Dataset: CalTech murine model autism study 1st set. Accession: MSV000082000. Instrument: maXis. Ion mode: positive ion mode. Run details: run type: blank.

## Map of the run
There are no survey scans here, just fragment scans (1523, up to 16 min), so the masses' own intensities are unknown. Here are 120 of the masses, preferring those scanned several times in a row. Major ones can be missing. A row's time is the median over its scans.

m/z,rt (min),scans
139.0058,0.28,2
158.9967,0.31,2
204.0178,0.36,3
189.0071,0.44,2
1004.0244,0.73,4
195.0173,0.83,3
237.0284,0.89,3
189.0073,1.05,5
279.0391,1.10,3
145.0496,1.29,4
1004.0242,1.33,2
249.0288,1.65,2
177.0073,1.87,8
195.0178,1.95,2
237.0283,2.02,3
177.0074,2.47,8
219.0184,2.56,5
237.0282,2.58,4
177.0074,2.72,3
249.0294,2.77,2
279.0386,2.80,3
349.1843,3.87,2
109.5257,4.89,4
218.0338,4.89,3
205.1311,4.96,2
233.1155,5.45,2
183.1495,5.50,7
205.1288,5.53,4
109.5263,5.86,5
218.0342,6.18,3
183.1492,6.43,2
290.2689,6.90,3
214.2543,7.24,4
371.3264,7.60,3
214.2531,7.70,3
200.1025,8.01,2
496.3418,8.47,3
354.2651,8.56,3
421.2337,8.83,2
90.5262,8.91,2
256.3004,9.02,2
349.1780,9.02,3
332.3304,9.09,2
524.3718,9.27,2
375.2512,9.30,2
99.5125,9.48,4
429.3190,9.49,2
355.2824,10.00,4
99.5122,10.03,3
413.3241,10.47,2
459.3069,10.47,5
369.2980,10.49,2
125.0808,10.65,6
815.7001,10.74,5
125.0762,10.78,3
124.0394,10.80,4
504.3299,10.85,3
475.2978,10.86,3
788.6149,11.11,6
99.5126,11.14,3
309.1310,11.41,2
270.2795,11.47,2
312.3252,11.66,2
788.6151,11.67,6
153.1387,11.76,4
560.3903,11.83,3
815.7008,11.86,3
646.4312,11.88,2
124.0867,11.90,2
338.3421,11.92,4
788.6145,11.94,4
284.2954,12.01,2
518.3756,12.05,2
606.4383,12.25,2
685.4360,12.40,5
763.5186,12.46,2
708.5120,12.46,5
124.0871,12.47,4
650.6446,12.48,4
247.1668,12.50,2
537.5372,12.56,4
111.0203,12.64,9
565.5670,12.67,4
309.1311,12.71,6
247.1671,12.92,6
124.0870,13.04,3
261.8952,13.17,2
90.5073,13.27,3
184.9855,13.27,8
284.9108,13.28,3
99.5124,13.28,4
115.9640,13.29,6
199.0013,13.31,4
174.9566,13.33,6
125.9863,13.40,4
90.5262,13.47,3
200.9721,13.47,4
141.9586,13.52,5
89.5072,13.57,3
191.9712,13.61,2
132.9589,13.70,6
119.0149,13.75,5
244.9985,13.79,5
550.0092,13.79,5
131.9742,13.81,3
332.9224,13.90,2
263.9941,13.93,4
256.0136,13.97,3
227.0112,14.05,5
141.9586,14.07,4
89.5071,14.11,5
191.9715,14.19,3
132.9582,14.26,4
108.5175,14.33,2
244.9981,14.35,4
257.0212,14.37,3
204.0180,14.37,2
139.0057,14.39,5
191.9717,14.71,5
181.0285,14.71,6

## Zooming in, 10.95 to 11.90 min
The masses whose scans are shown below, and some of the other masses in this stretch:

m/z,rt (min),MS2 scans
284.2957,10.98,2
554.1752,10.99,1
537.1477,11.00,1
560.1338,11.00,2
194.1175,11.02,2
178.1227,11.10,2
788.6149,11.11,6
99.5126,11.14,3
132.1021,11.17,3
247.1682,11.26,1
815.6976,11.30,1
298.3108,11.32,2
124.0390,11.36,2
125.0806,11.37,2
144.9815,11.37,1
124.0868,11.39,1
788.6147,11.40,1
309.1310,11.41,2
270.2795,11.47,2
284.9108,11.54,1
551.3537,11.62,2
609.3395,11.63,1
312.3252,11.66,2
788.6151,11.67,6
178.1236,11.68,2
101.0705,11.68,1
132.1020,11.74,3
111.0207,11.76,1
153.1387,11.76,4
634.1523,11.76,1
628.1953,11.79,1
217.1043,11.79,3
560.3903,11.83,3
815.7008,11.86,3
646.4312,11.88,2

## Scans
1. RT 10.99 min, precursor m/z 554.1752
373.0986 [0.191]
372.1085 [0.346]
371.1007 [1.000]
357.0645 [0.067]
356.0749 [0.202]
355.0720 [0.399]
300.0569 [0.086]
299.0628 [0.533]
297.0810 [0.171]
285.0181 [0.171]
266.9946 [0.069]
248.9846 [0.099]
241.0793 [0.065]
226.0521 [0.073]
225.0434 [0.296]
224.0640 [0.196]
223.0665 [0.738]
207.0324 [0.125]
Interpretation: Reads as siloxane background ion.

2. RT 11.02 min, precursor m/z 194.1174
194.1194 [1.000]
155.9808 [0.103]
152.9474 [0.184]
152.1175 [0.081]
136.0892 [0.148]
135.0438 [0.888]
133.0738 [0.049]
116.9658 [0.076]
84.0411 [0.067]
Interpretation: Losses from the precursor: C3H9N to 135.0438. Candidate ion formulas, none certain: C11H16NO2+, score 0.11.

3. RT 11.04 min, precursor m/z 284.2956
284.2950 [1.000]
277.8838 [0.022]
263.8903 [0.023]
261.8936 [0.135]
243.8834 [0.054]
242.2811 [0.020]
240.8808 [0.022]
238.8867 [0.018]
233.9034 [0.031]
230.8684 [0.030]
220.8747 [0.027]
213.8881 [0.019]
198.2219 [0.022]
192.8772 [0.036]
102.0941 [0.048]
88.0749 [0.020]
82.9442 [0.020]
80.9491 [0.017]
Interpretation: Tentative composition C18H38NO+.

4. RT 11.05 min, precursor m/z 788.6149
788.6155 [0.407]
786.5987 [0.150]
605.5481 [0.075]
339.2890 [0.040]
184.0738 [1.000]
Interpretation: Fragments are those of a phosphatidylcholine. Mass fits PC 36:1, C44H86NO8P, as [M+H]+.
Peaks: 788.6155 = C44H87NO8P+ precursor; 605.5481 = C39H73O4+; 339.2890 = C21H39O3+

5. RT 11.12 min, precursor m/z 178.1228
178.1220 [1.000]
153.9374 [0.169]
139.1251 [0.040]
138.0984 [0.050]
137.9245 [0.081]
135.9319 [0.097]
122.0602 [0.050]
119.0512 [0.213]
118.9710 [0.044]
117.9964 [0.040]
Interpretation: Tentative composition C11H16NO+. A better scan would help confirm this.

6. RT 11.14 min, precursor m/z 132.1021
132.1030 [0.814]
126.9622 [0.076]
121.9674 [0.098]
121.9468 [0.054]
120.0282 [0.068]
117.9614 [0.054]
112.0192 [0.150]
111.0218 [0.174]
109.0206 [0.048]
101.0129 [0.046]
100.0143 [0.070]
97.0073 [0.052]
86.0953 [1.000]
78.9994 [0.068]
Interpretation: Losses from the precursor: CH2O2 to 86.0953. Candidate ion formulas, none certain: C6H14NO2+, score 0.11.

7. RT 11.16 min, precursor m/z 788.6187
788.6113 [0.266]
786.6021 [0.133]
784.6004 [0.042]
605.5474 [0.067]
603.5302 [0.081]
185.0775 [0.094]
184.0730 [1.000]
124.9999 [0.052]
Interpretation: phosphatidylcholine; PC 36:1; C44H86NO8P; [M+H]+.
Peaks: 788.6113 = C44H87NO8P+ precursor; 605.5474 = C39H73O4+; 603.5302 = C39H71O4+; 184.0730 = C5H15NO4P+; 124.9999 = C2H6O4P+

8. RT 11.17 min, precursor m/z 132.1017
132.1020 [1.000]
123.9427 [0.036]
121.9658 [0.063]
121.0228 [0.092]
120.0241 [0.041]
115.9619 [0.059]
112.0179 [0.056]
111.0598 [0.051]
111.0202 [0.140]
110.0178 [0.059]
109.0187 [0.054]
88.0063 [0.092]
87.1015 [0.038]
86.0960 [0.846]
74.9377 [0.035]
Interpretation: Tentatively Leucine, CC(C)CC(N)C(=O)O or a related isomer (C6H13NO2, [M+H]+). Likely class: Carboxylic acids and derivatives. A better scan would help confirm this.
Peaks: 132.1020 = C6H14NO2+ precursor; 86.0960 = C5H12N+ (loss of CH2O2)

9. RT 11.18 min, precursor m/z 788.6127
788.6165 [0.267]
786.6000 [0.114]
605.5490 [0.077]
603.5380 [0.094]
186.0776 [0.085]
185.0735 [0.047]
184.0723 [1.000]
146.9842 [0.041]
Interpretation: Likely the lipid PC 36:1 (C44H86NO8P, [M+H]+).
Peaks: 788.6165 = C44H87NO8P+ precursor; 605.5490 = C39H73O4+; 184.0723 = C5H15NO4P+; 146.9842 = C4H4O4P+

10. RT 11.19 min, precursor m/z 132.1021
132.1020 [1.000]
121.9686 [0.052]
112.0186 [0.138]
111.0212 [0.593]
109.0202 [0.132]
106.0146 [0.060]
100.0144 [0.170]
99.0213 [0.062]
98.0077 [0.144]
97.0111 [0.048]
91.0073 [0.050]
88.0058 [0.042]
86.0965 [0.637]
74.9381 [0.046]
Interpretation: Tentatively Leucine, CC(C)CC(N)C(=O)O or a related isomer (C6H13NO2, [M+H]+).

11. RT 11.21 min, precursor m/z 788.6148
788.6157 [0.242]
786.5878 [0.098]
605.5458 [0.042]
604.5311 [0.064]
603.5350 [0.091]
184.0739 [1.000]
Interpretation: phosphatidylcholine; PC 36:1; C44H86NO8P; [M+H]+.
Peaks: 788.6157 = C44H87NO8P+ precursor; 605.5458 = C39H73O4+

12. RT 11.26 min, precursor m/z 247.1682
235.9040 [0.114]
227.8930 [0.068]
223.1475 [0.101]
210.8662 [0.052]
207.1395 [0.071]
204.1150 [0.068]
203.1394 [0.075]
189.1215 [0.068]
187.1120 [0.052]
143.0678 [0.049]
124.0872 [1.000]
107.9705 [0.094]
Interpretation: Tentative composition C12H19N6+. A better scan would help confirm this.
Peaks: 124.0872 = C6H10N3+

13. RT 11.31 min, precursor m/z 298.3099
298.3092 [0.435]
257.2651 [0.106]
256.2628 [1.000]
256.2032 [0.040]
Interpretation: Likely formula C19H39NO ([M+H]+, ion C19H40NO+). Likely class: Fatty Acyls. A better scan would help confirm this.
Peaks: 298.3092 = C19H40NO+ precursor; 256.2628 = C16H34NO+ (loss of C3H6)

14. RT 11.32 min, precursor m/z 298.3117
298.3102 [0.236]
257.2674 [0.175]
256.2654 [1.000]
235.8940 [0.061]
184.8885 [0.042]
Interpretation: Composition C19H40NO+; not identified further. A better scan would help confirm this.

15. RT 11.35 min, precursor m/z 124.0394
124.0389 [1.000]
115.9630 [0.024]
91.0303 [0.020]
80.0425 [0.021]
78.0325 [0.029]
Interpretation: Tentatively Picolinic acid, O=C(O)c1ccccn1 (C6H5NO2, [M+H]+).

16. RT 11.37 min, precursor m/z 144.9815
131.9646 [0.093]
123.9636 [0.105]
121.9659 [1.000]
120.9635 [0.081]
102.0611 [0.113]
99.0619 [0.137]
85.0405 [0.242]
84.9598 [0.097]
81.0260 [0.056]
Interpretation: Tentative composition C5H2N2NaS+. Some main peaks are unassigned, so the spectrum may be mixed.

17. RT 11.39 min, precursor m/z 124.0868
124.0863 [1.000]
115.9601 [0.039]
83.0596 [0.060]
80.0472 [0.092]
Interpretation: Composition C6H10N3+; not identified further.

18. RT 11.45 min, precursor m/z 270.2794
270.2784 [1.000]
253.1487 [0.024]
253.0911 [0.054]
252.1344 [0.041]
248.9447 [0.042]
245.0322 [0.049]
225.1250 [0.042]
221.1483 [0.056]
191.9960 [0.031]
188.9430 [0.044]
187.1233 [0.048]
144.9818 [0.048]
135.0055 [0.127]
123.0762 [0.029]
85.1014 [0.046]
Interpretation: Tentative composition C17H36NO+. A better scan would help confirm this.

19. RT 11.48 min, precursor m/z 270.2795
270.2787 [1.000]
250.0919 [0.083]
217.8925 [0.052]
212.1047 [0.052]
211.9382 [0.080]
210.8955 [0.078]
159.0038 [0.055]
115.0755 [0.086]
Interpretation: Tentative composition C17H36NO+. A better scan would help confirm this.

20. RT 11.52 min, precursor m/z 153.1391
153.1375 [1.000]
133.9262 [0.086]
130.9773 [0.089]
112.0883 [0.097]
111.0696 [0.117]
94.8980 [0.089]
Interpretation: Tentative composition C9H17N2+. A better scan would help confirm this.

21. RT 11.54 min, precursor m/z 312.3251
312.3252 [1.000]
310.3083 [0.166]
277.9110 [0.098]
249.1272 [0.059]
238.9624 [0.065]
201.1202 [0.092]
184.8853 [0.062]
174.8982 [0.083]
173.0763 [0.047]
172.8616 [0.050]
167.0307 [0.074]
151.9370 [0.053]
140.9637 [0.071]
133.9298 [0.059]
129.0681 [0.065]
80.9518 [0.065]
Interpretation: Tentative composition C20H42NO+. A better scan would help confirm this.

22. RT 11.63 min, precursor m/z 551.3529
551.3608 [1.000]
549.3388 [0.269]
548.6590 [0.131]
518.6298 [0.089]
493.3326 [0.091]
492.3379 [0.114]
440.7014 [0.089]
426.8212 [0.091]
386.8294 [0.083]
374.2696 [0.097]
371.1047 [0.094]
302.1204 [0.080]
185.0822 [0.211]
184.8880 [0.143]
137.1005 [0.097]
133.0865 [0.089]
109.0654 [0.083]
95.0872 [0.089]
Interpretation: No confident match or formula.

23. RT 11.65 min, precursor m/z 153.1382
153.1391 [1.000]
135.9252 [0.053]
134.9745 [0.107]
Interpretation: Tentative composition C9H17N2+. A better scan would help confirm this.

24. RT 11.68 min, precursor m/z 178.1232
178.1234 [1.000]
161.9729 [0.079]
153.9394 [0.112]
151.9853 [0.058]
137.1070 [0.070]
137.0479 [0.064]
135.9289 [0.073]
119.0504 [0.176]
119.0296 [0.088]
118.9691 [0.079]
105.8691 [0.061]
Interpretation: Composition C11H16NO+; not identified further. A better scan would help confirm this.

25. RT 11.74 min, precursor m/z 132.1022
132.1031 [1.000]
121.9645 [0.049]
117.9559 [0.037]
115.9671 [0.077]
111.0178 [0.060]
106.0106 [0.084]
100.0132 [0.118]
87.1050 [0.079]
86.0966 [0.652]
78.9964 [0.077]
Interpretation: Losses from the precursor: CH2O2 to 86.0966. Candidate ion formulas, none certain: C6H14NO2+, score 0.45.

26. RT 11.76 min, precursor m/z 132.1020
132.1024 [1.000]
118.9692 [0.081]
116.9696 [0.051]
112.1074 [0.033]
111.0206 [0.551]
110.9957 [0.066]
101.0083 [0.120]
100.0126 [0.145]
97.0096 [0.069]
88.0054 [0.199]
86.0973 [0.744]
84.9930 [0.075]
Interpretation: Tentatively Leucine, CC(C)CC(N)C(=O)O or a related isomer (C6H13NO2, [M+H]+).

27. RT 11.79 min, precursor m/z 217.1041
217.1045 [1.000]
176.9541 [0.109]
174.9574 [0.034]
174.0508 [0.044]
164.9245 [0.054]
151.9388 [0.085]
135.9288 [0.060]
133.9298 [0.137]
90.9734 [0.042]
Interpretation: Reads as inorganic or metal-containing ion. A better scan would help confirm this.

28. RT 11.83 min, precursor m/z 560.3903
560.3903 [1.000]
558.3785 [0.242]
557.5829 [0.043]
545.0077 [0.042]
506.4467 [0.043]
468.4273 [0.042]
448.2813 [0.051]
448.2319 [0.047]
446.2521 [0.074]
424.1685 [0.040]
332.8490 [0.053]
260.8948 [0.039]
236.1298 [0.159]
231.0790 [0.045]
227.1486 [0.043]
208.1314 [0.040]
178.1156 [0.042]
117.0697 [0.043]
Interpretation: No annotation.

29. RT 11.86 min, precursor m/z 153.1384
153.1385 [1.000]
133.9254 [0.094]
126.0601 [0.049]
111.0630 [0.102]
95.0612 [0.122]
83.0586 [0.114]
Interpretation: Composition C9H17N2+; not identified further.

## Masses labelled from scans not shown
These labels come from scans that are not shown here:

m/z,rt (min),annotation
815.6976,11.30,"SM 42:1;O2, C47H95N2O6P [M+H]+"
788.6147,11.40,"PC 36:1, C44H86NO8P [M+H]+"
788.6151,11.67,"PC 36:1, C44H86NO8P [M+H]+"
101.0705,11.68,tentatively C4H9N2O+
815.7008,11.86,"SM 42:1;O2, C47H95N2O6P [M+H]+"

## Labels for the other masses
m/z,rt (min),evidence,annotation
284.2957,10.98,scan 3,tentatively C18H38NO+
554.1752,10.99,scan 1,probably a siloxane background ion
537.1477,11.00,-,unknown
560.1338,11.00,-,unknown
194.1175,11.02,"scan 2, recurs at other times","unknown (perhaps background, or a peak's tail)"
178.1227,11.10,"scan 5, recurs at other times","tentatively C11H16NO+ (perhaps background, or a peak's tail)"
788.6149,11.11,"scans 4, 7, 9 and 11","PC 36:1, C44H86NO8P [M+H]+"
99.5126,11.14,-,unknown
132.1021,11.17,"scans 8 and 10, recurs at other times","tentatively Leucine or an isomer, C6H13NO2 [M+H]+ (perhaps background, or a peak's tail)"
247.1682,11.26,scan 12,tentatively C12H19N6+
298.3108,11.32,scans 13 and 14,probably C19H39NO [M+H]+
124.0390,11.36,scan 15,"tentatively Picolinic acid, C6H5NO2 [M+H]+"
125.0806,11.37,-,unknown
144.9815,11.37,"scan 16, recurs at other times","tentatively C5H2N2NaS+ (the spectrum may be mixed) (perhaps background, or a peak's tail)"
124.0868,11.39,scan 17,probably C6H10N3+
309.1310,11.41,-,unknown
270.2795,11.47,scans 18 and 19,tentatively C17H36NO+
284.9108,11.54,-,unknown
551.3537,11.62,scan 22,unknown
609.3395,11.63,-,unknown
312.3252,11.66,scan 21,tentatively C20H42NO+
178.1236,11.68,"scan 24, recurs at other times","probably C11H16NO+ (perhaps background, or a peak's tail)"
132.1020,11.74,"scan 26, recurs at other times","tentatively Leucine or an isomer, C6H13NO2 [M+H]+ (perhaps background, or a peak's tail)"
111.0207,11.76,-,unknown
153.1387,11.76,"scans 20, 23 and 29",tentatively C9H17N2+
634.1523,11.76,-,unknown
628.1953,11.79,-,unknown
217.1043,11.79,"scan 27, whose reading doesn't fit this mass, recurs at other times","unknown (perhaps background, or a peak's tail)"
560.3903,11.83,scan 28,unknown
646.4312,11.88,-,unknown